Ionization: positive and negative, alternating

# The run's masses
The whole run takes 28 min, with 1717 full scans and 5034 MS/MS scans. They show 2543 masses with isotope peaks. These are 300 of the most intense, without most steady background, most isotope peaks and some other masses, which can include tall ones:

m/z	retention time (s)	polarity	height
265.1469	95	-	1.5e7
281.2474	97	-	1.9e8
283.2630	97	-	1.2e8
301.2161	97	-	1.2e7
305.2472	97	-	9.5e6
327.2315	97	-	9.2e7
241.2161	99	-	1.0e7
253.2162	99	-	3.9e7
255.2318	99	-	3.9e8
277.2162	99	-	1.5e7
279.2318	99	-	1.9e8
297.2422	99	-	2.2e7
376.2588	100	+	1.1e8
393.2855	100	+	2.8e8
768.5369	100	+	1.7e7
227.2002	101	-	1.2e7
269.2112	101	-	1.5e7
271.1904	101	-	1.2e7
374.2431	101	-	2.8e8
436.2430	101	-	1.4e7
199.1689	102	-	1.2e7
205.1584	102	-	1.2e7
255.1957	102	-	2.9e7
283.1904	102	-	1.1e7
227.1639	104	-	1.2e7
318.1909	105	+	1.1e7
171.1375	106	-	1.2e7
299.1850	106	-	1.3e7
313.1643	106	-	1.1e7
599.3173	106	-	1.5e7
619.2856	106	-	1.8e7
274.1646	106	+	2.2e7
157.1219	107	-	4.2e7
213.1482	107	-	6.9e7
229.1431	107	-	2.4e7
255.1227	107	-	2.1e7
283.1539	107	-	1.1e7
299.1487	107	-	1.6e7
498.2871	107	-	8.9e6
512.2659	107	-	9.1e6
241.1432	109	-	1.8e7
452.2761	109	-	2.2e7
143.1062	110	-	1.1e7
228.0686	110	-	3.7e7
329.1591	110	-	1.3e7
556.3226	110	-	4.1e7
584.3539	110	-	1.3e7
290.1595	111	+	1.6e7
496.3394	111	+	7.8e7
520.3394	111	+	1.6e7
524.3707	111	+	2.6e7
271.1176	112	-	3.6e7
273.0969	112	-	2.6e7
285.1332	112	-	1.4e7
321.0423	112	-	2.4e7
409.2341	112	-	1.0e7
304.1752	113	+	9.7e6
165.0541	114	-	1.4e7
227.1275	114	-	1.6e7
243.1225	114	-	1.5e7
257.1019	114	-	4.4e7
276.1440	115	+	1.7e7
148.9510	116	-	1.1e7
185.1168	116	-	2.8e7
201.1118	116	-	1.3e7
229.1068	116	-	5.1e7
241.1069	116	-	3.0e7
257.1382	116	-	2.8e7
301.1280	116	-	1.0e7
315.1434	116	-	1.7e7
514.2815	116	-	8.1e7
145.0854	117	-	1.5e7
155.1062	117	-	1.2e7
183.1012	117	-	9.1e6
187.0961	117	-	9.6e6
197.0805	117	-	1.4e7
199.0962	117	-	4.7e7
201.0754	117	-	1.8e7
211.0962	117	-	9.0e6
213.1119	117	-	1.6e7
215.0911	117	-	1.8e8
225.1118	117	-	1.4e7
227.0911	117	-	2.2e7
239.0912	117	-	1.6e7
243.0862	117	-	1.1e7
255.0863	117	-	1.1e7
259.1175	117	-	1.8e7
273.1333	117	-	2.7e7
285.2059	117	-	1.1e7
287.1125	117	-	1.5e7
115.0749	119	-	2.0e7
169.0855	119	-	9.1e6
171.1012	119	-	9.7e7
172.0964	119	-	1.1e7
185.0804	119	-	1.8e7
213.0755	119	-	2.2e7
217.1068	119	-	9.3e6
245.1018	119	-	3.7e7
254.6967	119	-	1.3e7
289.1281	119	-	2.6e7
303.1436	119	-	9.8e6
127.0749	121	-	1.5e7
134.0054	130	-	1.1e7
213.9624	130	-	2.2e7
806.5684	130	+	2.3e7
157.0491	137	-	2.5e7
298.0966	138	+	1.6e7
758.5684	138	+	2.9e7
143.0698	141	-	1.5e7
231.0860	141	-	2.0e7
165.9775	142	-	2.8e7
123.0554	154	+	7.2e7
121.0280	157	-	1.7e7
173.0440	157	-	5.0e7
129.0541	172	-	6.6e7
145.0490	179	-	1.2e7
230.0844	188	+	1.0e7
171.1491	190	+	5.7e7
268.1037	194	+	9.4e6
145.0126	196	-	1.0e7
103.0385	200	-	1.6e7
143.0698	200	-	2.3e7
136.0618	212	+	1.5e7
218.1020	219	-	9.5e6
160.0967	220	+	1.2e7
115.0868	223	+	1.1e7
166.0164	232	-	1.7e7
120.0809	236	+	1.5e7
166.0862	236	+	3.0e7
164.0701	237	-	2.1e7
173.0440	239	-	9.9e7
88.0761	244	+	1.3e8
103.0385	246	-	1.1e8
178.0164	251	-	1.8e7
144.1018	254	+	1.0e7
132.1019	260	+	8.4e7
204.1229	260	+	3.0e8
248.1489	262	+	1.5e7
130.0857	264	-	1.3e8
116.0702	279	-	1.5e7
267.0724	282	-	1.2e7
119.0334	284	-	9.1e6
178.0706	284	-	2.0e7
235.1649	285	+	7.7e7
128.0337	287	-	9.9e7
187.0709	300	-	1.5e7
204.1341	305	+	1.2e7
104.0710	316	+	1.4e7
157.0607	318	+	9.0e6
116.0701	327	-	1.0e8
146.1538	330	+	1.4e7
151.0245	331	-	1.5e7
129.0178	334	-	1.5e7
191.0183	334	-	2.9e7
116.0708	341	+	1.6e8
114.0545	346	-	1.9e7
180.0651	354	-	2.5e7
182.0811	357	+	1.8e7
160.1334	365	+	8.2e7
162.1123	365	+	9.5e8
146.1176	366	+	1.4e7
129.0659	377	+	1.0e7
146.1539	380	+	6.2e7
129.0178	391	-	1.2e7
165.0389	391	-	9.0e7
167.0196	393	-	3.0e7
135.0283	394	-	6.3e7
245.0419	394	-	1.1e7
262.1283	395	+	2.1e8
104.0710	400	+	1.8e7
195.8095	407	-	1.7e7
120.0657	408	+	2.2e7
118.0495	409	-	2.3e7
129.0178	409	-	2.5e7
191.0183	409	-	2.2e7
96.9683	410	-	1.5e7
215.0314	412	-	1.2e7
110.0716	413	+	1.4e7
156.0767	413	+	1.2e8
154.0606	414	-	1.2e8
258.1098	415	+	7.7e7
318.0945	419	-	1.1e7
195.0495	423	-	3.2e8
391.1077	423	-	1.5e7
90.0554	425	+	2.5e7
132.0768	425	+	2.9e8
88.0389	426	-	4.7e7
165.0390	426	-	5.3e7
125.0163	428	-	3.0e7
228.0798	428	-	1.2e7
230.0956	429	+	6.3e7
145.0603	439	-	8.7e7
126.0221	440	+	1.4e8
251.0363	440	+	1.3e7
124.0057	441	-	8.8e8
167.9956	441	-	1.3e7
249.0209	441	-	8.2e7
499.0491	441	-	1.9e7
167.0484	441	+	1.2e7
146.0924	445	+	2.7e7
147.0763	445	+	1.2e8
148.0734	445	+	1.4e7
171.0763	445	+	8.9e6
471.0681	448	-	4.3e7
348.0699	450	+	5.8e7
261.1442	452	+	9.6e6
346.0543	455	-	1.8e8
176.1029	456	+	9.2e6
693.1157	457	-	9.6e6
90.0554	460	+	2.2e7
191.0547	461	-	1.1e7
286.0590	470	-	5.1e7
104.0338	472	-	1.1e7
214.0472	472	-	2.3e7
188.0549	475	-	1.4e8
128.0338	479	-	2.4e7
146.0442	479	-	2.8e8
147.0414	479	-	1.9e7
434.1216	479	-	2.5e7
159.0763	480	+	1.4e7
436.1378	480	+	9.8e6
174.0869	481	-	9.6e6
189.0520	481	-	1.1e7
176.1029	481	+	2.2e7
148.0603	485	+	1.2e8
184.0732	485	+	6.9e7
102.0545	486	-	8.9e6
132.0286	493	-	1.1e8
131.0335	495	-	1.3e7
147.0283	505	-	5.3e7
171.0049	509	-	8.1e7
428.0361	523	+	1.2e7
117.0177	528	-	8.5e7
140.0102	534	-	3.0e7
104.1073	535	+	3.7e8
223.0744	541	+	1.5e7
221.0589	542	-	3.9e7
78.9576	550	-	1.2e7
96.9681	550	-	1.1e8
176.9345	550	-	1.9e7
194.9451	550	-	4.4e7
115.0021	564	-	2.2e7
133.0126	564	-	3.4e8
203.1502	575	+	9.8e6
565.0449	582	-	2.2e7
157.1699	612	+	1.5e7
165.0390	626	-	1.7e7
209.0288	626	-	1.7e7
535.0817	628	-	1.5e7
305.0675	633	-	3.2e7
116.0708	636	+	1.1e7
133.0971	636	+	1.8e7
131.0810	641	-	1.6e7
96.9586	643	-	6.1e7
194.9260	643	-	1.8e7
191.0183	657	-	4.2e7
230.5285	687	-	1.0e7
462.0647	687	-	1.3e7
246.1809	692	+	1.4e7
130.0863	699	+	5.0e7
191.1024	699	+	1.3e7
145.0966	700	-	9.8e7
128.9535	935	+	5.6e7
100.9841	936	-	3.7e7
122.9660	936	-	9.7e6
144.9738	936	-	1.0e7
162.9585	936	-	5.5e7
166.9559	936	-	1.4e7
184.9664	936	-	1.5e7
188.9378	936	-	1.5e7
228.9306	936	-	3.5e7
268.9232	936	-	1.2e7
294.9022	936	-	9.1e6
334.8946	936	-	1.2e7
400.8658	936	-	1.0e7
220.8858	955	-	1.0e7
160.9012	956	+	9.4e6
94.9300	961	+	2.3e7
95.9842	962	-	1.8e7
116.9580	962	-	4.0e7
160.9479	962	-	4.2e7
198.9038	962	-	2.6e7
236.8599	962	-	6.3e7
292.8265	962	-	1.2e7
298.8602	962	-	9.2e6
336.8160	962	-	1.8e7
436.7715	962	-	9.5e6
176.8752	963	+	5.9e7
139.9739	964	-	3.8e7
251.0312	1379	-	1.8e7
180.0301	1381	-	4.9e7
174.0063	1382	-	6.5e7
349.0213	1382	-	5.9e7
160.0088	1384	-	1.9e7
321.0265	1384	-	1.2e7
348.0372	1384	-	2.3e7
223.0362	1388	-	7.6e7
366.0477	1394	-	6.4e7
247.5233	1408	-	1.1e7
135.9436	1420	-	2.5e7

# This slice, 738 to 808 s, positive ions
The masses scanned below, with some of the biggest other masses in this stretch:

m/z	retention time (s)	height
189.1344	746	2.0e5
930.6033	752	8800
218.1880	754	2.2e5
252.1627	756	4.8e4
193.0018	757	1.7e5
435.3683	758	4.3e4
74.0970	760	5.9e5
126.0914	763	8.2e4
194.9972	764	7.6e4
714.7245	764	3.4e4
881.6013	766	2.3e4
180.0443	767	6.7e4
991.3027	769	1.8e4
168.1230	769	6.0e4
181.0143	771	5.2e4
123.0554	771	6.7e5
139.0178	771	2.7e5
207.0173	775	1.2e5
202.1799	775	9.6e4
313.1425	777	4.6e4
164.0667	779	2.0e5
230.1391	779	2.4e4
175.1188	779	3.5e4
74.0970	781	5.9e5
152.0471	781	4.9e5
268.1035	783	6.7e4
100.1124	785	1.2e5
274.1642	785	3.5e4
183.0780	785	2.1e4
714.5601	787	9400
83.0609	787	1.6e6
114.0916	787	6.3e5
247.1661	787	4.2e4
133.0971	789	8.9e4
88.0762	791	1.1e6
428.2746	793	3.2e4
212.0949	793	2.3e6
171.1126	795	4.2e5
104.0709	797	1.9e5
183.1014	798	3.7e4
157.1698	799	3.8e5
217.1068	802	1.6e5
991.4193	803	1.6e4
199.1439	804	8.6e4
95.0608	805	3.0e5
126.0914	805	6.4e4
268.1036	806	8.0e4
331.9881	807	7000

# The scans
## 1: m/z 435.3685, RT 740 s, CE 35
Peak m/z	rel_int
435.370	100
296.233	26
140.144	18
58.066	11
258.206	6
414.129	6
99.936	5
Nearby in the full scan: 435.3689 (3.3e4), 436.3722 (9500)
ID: By mass alone: 140.144 C9H18N+, 58.066 C3H8N+. Candidate ion formulas, none certain: C25H47N4O2+ 0.39.

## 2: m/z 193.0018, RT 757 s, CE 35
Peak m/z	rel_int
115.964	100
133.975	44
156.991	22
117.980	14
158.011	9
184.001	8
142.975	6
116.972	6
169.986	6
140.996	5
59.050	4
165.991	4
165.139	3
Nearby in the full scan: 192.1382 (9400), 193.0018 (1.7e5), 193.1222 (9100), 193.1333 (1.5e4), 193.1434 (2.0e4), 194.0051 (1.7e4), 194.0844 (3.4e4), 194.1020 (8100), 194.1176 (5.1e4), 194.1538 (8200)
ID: Reads as inorganic or metal-containing ion.

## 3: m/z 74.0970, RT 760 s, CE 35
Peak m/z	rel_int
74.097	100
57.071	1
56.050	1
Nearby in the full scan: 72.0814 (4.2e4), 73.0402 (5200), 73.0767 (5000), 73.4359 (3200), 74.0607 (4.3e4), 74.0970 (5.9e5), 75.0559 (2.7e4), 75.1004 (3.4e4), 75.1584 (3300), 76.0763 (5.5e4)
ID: Best ion formula, uncertain: C4H12N+.
Peak assignments: m/z 74.097 precursor; m/z 57.071 C4H9+ loss of NH3

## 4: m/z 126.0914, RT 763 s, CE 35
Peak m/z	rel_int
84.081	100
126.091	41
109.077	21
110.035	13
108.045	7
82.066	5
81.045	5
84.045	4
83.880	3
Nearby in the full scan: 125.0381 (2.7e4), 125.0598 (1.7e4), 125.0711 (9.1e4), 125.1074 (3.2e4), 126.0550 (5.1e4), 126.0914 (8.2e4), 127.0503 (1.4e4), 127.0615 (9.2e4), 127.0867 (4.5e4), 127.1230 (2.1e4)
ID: Best ion formula, uncertain: C7H12NO+. The spectrum may be mixed.
Peak assignments: m/z 126.091 precursor; m/z 84.081 C5H10N+ loss of C2H2O; m/z 82.066 C5H8N+ loss of C2H4O

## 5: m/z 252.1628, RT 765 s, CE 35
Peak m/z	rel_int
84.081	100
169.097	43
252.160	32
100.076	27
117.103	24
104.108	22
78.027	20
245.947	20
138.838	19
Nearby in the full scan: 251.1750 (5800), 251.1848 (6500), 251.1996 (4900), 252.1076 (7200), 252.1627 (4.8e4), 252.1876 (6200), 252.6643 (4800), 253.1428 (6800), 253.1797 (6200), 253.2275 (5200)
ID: By mass alone: 104.108 C5H14NO+, 84.081 C5H10N+. Commonly read as 104.108 (choline), 84.081 (lysine or pipecolate immonium), though other structures fit.

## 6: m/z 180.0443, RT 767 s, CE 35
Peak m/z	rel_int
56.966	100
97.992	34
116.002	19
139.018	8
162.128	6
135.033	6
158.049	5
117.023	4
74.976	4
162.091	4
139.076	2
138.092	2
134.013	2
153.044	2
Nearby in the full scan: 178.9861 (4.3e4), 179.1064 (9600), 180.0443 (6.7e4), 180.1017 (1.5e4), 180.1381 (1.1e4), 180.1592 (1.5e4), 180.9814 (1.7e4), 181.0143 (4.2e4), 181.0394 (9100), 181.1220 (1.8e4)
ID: Likely calcium adduct ion: CaC6H10N3O+.

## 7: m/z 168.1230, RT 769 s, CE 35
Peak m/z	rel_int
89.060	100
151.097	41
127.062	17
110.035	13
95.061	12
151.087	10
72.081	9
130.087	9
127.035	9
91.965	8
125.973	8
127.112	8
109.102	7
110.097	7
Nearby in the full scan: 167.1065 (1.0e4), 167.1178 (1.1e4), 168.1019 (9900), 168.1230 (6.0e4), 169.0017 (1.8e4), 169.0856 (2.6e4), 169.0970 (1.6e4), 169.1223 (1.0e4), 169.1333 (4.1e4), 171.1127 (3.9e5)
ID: [M+NH4]+ of C6H14O4; best candidate, uncertain: Triethylene glycol, OCCOCCOCCO. A better scan would help confirm this.
Peak assignments: m/z 151.097 C6H15O4+ loss of NH3; m/z 89.060 C4H9O2+
Possible structures for C6H14O4 [M+NH4]+ (probability): Triethylene glycol, OCCOCCOCCO: 0.66; none of these: 0.34

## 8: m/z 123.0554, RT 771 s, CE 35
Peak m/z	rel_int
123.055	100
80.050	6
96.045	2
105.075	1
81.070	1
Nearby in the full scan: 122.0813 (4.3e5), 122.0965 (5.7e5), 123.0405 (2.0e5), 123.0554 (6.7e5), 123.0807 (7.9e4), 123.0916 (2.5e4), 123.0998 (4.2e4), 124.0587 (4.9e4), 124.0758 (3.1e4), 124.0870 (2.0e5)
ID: [M+H]+ of C6H6N2O; a weak lead is Nicotinamide, NC(=O)c1cccnc1 or something close to it.
Peak assignments: m/z 123.055 precursor; m/z 96.045 C5H6NO+ loss of HCN; m/z 80.050 C5H6N+ loss of HNCO
Possible structures for C6H6N2O [M+H]+ (probability): Nicotinamide, NC(=O)c1cccnc1: 0.45; Isonicotinamide, NC(=O)c1ccncc1: 0.05; none of these: 0.50

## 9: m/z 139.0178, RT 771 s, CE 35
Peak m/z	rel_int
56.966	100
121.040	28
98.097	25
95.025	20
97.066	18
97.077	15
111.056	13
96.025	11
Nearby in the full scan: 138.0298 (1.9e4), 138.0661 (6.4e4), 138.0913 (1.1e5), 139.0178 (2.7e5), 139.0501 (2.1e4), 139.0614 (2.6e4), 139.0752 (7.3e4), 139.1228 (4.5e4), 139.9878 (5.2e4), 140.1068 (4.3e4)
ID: Likely calcium adduct ion: CaC4H7N2O+. A better scan would help confirm this.

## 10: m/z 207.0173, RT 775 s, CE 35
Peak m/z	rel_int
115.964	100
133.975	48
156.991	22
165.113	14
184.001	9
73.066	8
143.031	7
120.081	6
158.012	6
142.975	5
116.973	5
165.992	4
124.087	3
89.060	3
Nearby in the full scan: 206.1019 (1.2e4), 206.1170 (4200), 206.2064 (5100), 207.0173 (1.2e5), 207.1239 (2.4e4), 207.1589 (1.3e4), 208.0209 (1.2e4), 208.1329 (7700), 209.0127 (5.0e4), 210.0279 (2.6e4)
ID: Reads as inorganic or metal-containing ion. A better scan would help confirm this.

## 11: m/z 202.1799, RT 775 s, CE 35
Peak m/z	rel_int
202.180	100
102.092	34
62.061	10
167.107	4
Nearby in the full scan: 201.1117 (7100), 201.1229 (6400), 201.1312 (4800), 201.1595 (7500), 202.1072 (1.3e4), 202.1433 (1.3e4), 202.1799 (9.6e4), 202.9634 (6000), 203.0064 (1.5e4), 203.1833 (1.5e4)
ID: Likely 4-Hydroxy-1-(2-hydroxyethyl)-2,2,6,6-tetramethylpiperidine, CC1(C)CC(O)CC(C)(C)N1CCO or a close isomer (C11H23NO2, [M+H]+).
Peak assignments: m/z 202.180 precursor; m/z 102.092 C5H12NO+ loss of C6H12O; m/z 62.061 C2H8NO+ loss of C9H16O
Possible structures for C11H23NO2 [M+H]+ (probability): 4-Hydroxy-1-(2-hydroxyethyl)-2,2,6,6-tetramethylpiperidine, CC1(C)CC(O)CC(C)(C)N1CCO: 0.28; none of these: 0.72

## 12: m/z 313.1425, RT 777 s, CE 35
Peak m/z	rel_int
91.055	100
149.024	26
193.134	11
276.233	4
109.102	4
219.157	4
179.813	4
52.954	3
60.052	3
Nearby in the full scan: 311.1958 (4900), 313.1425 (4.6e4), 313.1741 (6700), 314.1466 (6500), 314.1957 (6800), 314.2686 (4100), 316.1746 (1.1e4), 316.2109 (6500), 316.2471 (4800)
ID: Likely Benzyl butyl phthalate, CCCCOC(=O)c1ccccc1C(=O)OCc1ccccc1 or a close isomer (C19H20O4, [M+H]+). Likely class: Benzene and substituted derivatives.
Peak assignments: m/z 149.024 C8H5O3+ loss of C11H16O; m/z 109.102 C8H13+; m/z 91.055 C7H7+

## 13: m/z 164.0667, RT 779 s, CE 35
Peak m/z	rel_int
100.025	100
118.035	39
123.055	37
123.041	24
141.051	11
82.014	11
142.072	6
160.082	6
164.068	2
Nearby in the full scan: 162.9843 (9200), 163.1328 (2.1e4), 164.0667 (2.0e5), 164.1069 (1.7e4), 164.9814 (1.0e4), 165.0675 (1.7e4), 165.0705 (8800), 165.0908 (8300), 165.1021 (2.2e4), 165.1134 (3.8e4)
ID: Likely magnesium adduct ion: MgC6H10N3O+.

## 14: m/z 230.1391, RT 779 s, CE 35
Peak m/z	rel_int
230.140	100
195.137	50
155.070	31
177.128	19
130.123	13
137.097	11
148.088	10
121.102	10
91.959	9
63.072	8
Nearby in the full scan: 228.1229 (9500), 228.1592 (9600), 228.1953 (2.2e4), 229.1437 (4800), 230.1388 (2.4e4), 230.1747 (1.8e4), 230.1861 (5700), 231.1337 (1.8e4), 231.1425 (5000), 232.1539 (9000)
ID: Best ion formula, uncertain: C11H20NO4+. A better scan would help confirm this.

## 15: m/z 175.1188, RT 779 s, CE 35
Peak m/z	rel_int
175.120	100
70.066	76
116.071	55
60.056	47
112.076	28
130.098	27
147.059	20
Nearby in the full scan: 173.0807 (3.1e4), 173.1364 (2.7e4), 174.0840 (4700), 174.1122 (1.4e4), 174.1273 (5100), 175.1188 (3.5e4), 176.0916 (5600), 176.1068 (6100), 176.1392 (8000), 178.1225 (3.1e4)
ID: Likely Arginine, NC(N)=NCCCC(N)C(=O)O (C6H14N4O2, [M+H]+).
Peak assignments: m/z 175.120 precursor; m/z 130.098 C5H12N3O+ loss of CH3NO; m/z 116.071 C5H10NO2+ (piece *CCCC(N)C(=O)O); m/z 70.066 C4H8N+ loss of C2H7N3O2
Possible structures for C6H14N4O2 [M+H]+ (probability): Arginine, NC(N)=NCCCC(N)C(=O)O: 0.88; none of these: 0.12

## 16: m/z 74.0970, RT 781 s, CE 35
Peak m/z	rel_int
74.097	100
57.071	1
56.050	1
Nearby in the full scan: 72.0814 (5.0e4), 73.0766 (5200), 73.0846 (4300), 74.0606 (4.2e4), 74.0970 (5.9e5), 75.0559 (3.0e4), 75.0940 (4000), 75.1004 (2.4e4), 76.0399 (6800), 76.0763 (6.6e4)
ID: Best ion formula, uncertain: C4H12N+. Likely class: Organonitrogen compounds.
Peak assignments: m/z 74.097 precursor; m/z 57.071 C4H9+ loss of NH3

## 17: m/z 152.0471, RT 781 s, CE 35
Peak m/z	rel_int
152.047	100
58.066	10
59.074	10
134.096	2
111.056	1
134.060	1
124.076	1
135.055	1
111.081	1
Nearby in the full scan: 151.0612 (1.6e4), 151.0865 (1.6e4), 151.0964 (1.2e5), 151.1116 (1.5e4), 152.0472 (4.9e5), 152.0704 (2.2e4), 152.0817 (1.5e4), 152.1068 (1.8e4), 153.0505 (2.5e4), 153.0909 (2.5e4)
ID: [M+K]+ of C6H11NO; best candidate, uncertain: Caprolactam, OC1=NCCCCC1. This ion alone may not settle the call.
Peak assignments: m/z 152.047 precursor; m/z 58.066 C3H8N+ loss of C3H3KO

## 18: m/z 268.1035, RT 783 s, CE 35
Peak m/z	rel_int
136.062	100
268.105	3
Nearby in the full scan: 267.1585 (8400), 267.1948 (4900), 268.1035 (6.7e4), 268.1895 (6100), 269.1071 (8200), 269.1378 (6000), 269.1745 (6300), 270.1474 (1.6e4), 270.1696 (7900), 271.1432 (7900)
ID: The ion is C10H14N5O4+.
Peak assignments: m/z 268.105 precursor; m/z 136.062 C5H6N5+ loss of C5H8O4
Possible structures for C10H13N5O4 [M+H]+ (probability): Adenosine, Nc1ncnc2c1ncn2C1OC(CO)C(O)C1O: 0.15; 2-(hydroxymethyl)-5-(2-imino-1H-purin-9-yl)oxolane-3,4-diol, N=c1nc2c(c[nH]1)ncn2C1OC(CO)C(O)C1O: 0.04; 2-(hydroxymethyl)-5-(6-imino-7H-purin-1-yl)oxolane-3,4-diol, N=c1c2[nH]cnc2ncn1C1OC(CO)C(O)C1O: 0.04; none of these: 0.77

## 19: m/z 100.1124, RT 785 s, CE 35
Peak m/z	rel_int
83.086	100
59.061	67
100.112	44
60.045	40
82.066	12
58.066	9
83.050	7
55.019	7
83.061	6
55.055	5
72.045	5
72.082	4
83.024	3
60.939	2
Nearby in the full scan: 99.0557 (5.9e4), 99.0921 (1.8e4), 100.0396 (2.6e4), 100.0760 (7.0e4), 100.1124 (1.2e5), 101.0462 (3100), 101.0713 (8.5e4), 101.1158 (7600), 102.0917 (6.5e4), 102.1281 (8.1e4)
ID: The ion is C6H14N+.

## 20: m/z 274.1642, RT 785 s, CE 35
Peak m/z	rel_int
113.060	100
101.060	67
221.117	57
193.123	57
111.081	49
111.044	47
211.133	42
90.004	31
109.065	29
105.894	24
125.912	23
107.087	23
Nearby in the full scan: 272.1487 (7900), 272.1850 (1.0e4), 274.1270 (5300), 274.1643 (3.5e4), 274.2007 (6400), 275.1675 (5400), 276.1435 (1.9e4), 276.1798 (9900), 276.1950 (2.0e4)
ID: Likely formula C13H20O5 ([M+NH4]+, ion C13H24NO5+).
Peak assignments: m/z 221.117 C13H17O3+ loss of 2 H2O + NH3; m/z 211.133 C12H19O3+ loss of CH5NO2; m/z 193.123 C12H17O2+; m/z 113.060 C6H9O2+ loss of C7H15NO3; m/z 111.081 C7H11O+ loss of C6H13NO4; m/z 111.044 C6H7O2+ loss of C7H17NO3; m/z 109.065 C7H9O+ loss of C6H15NO4; m/z 107.087 C8H11+ loss of C5H13NO5; m/z 101.060 C5H9O2+ loss of C8H15NO3

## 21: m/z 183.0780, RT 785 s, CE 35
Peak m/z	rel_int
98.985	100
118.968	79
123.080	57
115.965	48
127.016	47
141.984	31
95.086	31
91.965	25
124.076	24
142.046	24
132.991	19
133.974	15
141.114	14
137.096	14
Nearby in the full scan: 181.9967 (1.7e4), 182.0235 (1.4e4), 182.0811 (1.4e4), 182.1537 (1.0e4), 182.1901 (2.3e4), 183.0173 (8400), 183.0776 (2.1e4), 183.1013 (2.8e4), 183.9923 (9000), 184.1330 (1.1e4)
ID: [M+H]+ of C6H15O4P; a weak lead is Triethyl phosphate, CCOP(=O)(OCC)OCC or something close to it. Much of the strong signal is not assigned to this ion. The spectrum may be mixed.

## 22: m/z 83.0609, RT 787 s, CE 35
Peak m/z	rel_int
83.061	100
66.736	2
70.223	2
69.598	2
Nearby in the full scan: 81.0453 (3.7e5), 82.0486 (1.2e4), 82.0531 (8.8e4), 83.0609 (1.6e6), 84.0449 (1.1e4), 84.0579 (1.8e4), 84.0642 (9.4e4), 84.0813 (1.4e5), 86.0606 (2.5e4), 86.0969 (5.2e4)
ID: Best ion formula, uncertain: C4H7N2+. This ion alone may not settle the call.

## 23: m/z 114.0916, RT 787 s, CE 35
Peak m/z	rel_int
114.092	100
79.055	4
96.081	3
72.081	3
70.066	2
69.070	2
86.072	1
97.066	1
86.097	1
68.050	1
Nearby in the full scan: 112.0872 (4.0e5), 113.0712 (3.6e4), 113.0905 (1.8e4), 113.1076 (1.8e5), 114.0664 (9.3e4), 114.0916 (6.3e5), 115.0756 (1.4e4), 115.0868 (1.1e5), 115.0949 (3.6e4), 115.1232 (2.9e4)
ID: Likely formula C6H11NO ([M+H]+, ion C6H12NO+).
Peak assignments: m/z 114.092 precursor; m/z 97.066 C6H9O+ loss of NH3; m/z 96.081 C6H10N+ loss of H2O; m/z 86.097 C5H12N+ loss of CO; m/z 79.055 C6H7+ loss of H2O + NH3; m/z 72.081 C4H10N+ loss of C2H2O; m/z 70.066 C4H8N+ loss of C2H4O; m/z 69.070 C5H9+ loss of CH3NO; m/z 68.050 C4H6N+ loss of C2H6O
Possible structures for C6H13NO2 [M+H-H2O]+ (probability): Aminocaproic acid, NCCCCCC(=O)O: 0.08; Leucine, CC(C)CC(N)C(=O)O: 0.03; none of these: 0.89

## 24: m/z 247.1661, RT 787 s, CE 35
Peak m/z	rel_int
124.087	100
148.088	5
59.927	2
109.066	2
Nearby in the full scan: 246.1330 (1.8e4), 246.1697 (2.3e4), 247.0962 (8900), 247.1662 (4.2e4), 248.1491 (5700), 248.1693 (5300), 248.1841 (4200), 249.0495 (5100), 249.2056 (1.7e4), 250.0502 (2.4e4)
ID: Best ion formula, uncertain: C11H23N2O4+. This ion alone may not settle the call.

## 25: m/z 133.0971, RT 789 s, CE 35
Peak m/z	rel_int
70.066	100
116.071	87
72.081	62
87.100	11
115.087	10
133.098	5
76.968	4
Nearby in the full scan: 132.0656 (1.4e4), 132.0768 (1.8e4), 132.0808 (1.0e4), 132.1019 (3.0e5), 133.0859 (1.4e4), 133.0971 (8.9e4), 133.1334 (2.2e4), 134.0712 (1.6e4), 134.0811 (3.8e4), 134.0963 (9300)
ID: Likely formula C5H12N2O2 ([M+H]+, ion C5H13N2O2+). Likely class: Carboxylic acids and derivatives.
Peak assignments: m/z 133.098 precursor; m/z 116.071 C5H10NO2+ loss of NH3; m/z 115.087 C5H11N2O+ loss of H2O; m/z 72.081 C4H10N+ loss of CH3NO2; m/z 70.066 C4H8N+ loss of CH5NO2

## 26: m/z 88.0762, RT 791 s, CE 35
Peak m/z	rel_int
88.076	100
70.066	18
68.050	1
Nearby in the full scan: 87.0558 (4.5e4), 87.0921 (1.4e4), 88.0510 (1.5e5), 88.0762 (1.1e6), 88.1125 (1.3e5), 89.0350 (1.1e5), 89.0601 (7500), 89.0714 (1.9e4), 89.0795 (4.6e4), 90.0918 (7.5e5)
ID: Likely formula C4H9NO ([M+H]+, ion C4H10NO+).
Peak assignments: m/z 88.076 precursor; m/z 70.066 C4H8N+ loss of H2O
Possible structures (probability): 2-(1-Aziridinyl)ethanol, OCCN1CC1 as [M+H]+: 0.09; Morpholine, C1COCCN1 as [M+H]+: 0.06; Diethanolamine, OCCNCCO as [M+H-H2O]+: 0.05; pyrrolidin-3-ol, OC1CCNC1 as [M+H]+: 0.04; none of these: 0.76

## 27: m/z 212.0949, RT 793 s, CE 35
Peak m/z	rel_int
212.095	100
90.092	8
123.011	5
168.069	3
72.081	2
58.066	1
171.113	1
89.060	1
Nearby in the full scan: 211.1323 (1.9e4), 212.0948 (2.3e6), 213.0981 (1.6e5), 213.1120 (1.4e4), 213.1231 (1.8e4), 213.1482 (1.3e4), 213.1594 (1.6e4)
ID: The ion is C7H18NO4S+. Likely class: Organic sulfonic acids and derivatives.
Peak assignments: m/z 212.095 precursor; m/z 168.069 C5H14NO3S+ loss of C2H4O; m/z 123.011 C3H7O3S+ loss of C4H11NO; m/z 90.092 C4H12NO+ loss of C3H6O3S; m/z 89.060 C4H9O2+ loss of C3H9NO2S; m/z 72.081 C4H10N+ loss of C3H8O4S; m/z 58.066 C3H8N+ loss of C4H10O4S

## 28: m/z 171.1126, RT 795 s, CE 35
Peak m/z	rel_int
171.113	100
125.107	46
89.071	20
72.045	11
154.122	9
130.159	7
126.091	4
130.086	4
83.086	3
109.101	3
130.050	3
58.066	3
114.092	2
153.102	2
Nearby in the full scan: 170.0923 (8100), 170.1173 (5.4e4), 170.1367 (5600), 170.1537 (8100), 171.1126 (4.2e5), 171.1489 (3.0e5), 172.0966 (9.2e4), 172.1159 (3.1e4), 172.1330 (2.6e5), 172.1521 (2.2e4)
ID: The ion is C8H15N2O2+.
Peak assignments: m/z 171.113 precursor; m/z 153.102 C8H13N2O+ loss of H2O; m/z 130.086 C6H12NO2+ loss of C2H3N; m/z 126.091 C7H12NO+ loss of CH3NO; m/z 125.107 C7H13N2+ loss of CH2O2; m/z 114.092 C6H12NO+ loss of C2H3NO; m/z 89.071 C3H9N2O+ loss of C5H6O; m/z 83.086 C6H11+ loss of C2H4N2O2; m/z 72.045 C3H6NO+ loss of C5H9NO; m/z 58.066 C3H8N+ loss of C5H7NO2
Possible structures for C8H14N2O2 [M+H]+ (probability): 2-methyl-5-propan-2-yl-2,5-dihydropyrazine-3,6-diol, CC1N=C(O)C(C(C)C)N=C1O: 0.10; 1,5-diazecane-2,6-dione, O=C1CCCCNC(=O)CCN1: 0.05; none of these: 0.85

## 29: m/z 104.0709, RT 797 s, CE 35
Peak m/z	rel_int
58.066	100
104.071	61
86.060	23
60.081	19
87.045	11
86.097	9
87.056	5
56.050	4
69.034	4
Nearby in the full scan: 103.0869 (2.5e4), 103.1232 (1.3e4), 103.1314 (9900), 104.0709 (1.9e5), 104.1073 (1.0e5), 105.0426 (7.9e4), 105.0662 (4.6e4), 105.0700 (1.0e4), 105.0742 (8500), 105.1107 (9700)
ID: Likely formula C4H9NO2 ([M+H]+, ion C4H10NO2+).
Peak assignments: m/z 104.071 precursor; m/z 87.045 C4H7O2+ loss of NH3; m/z 86.060 C4H8NO+ loss of H2O; m/z 60.081 C3H10N+ loss of CO2; m/z 58.066 C3H8N+ loss of CH2O2; m/z 56.050 C3H6N+ loss of CH4O2

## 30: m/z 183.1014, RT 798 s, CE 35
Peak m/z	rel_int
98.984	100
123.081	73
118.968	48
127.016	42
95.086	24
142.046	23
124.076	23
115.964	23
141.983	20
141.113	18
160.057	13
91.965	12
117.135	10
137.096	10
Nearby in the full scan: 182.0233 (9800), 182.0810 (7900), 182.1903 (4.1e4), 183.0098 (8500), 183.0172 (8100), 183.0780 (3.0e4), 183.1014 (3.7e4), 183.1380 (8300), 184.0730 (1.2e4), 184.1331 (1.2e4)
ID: Best ion formula, uncertain: C10H15O3+. The call may need more than this one scan. Much of the strong signal is not assigned to this ion. The spectrum may be mixed.

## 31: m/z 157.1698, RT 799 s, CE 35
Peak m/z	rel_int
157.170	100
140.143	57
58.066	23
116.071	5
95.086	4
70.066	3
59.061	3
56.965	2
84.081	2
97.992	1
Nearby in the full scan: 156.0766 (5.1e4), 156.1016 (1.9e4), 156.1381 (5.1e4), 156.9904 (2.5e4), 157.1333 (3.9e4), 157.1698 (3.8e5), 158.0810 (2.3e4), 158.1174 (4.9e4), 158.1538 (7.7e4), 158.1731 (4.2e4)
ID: Likely formula C9H20N2 ([M+H]+, ion C9H21N2+).
Peak assignments: m/z 157.170 precursor; m/z 140.143 C9H18N+ loss of NH3; m/z 70.066 C4H8N+ loss of C5H13N; m/z 59.061 C2H7N2+ loss of C7H14; m/z 58.066 C3H8N+ loss of C6H13N

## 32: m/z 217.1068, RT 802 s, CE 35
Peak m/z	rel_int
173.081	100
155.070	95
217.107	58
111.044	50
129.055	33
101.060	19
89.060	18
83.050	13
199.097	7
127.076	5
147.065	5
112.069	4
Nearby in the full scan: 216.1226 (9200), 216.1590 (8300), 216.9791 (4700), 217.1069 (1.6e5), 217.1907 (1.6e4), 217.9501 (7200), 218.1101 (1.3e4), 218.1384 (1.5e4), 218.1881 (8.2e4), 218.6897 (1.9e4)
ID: [M+H]+ of C10H16O5; best candidate, uncertain: Lactone G (AA-DEG), O=C1CCCCC(=O)OCCOCCO1. A better scan would help confirm this.
Peak assignments: m/z 217.107 precursor; m/z 199.097 C10H15O4+ loss of H2O; m/z 173.081 C8H13O4+ loss of C2H4O; m/z 155.070 C8H11O3+ loss of C2H6O2; m/z 147.065 C6H11O4+ loss of C4H6O; m/z 129.055 C6H9O3+ loss of C4H8O2; m/z 127.076 C7H11O2+ loss of C3H6O3; m/z 111.044 C6H7O2+ loss of C4H10O3; m/z 101.060 C5H9O2+ loss of C5H8O3; m/z 89.060 C4H9O2+ loss of C6H8O3; m/z 83.050 C5H7O+ loss of C5H10O4
Possible structures for C10H16O5 [M+H]+ (probability): Lactone G (AA-DEG), O=C1CCCCC(=O)OCCOCCO1: 0.58; none of these: 0.42

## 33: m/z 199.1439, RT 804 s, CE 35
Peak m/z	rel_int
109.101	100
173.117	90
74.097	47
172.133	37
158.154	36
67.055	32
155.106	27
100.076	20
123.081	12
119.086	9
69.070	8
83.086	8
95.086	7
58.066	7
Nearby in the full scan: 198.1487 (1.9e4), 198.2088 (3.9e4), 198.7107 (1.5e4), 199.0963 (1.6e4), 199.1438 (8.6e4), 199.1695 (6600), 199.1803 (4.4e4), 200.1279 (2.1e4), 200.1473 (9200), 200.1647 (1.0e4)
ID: The ion is C10H19N2O2+.
Peak assignments: m/z 172.133 C9H18NO2+ loss of HCN; m/z 155.106 C9H15O2+ loss of CH4N2; m/z 123.081 C8H11O+ loss of C2H8N2O; m/z 119.086 C9H11+; m/z 109.101 C8H13+ loss of C2H6N2O2; m/z 100.076 C5H10NO+ loss of C5H9NO; m/z 95.086 C7H11+ loss of C3H8N2O2; m/z 83.086 C6H11+ loss of C4H8N2O2; m/z 74.097 C4H12N+ loss of C6H7NO2; m/z 69.070 C5H9+ loss of C5H10N2O2; m/z 67.055 C5H7+ loss of C5H12N2O2; m/z 58.066 C3H8N+ loss of C7H11NO2

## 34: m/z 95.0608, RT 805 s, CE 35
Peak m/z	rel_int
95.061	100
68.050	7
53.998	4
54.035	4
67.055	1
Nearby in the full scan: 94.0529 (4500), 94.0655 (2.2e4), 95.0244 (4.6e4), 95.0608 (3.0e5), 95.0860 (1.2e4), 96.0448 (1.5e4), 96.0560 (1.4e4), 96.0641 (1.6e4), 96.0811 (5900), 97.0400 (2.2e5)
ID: The ion is C5H7N2+.
Peak assignments: m/z 95.061 precursor; m/z 68.050 C4H6N+ loss of HCN; m/z 54.035 C3H4N+ loss of C2H3N

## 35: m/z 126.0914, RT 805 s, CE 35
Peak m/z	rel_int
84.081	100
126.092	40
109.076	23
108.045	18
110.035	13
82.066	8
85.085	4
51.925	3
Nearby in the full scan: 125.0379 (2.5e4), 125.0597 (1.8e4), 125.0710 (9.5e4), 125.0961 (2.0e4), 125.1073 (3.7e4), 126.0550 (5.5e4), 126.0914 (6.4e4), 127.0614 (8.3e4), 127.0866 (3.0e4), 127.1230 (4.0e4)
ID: Best ion formula, uncertain: C7H12NO+. The spectrum may be mixed.
Peak assignments: m/z 126.092 precursor; m/z 84.081 C5H10N+ loss of C2H2O; m/z 82.066 C5H8N+ loss of C2H4O

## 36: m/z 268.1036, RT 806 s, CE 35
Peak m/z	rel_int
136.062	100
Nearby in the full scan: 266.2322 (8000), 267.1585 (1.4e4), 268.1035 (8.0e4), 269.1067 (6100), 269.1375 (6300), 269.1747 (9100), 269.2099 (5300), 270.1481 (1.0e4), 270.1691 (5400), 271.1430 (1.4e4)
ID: The ion is C10H14N5O4+.
Peak assignments: m/z 136.062 C5H6N5+ loss of C5H8O4
Possible structures for C10H13N5O4 [M+H]+ (probability): Adenosine, Nc1ncnc2c1ncn2C1OC(CO)C(O)C1O: 0.27; none of these: 0.73

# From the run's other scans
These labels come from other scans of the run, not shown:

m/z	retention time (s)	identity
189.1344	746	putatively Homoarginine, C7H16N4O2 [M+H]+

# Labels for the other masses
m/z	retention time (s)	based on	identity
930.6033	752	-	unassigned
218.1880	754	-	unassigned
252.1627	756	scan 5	unassigned
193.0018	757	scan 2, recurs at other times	probably an inorganic or metal-containing ion (perhaps background, or a peak's tail)
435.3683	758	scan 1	unassigned
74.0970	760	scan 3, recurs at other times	tentatively C4H12N+ (perhaps background, or a peak's tail)
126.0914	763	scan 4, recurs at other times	tentatively C7H12NO+ (the spectrum may be mixed) (perhaps background, or a peak's tail)
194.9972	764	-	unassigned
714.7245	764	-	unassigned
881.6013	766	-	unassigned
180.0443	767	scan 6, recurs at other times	probably a calcium adduct ion (perhaps background, or a peak's tail)
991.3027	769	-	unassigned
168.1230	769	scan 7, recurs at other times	tentatively Triethylene glycol, C6H14O4 [M+NH4]+, usually a lab contaminant (perhaps background, or a peak's tail)
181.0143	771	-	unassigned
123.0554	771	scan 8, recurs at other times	tentatively Nicotinamide or an isomer, C6H6N2O [M+H]+ (perhaps background, or a peak's tail)
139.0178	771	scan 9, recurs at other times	probably a calcium adduct ion (perhaps background, or a peak's tail)
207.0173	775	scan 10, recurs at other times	probably an inorganic or metal-containing ion (perhaps background, or a peak's tail)
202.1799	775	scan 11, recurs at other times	likely 4-Hydroxy-1-(2-hydroxyethyl)-2,2,6,6-tetramethylpiperidine or an isomer, C11H23NO2 [M+H]+, usually a lab contaminant (perhaps background, or a peak's tail)
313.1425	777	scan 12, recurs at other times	likely Benzyl butyl phthalate or an isomer, C19H20O4 [M+H]+, usually a lab contaminant (perhaps background, or a peak's tail)
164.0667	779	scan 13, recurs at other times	probably a magnesium adduct ion (perhaps background, or a peak's tail)
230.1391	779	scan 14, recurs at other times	tentatively C11H20NO4+ (perhaps background, or a peak's tail)
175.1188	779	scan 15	likely Arginine, C6H14N4O2 [M+H]+
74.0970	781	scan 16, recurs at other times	tentatively C4H12N+ (perhaps background, or a peak's tail)
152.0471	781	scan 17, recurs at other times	tentatively Caprolactam, C6H11NO [M+K]+, usually a lab contaminant (perhaps background, or a peak's tail)
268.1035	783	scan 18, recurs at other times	C10H14N5O4+ (perhaps background, or a peak's tail)
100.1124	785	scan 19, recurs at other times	probably C6H14N+ (perhaps background, or a peak's tail)
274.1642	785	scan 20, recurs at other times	probably C13H20O5 [M+NH4]+ (perhaps background, or a peak's tail)
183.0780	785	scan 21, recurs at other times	tentatively Triethyl phosphate or an isomer, C6H15O4P [M+H]+ (the spectrum may be mixed), usually a lab contaminant (perhaps background, or a peak's tail)
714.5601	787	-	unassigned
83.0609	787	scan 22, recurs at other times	tentatively C4H7N2+ (perhaps background, or a peak's tail)
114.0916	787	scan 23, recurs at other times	probably C6H11NO [M+H]+ (perhaps background, or a peak's tail)
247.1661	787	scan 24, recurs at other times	tentatively C11H23N2O4+ (perhaps background, or a peak's tail)
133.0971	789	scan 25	probably C5H12N2O2 [M+H]+
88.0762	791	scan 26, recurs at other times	probably C4H9NO [M+H]+ (perhaps background, or a peak's tail)
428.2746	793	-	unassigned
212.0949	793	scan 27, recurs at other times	C7H18NO4S+ (perhaps background, or a peak's tail)
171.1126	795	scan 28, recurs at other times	C8H15N2O2+ (perhaps background, or a peak's tail)
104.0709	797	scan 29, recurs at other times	probably C4H9NO2 [M+H]+ (perhaps background, or a peak's tail)
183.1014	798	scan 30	tentatively C10H15O3+ (the spectrum may be mixed)
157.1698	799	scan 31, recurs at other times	probably C9H20N2 [M+H]+ (perhaps background, or a peak's tail)
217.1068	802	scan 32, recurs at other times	tentatively Lactone G (AA-DEG), C10H16O5 [M+H]+, usually a lab contaminant (perhaps background, or a peak's tail)
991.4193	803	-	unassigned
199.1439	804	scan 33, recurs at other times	C10H19N2O2+ (perhaps background, or a peak's tail)
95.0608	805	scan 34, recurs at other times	C5H7N2+ (perhaps background, or a peak's tail)
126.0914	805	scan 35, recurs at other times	tentatively C7H12NO+ (the spectrum may be mixed) (perhaps background, or a peak's tail)
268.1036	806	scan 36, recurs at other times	C10H14N5O4+ (perhaps background, or a peak's tail)
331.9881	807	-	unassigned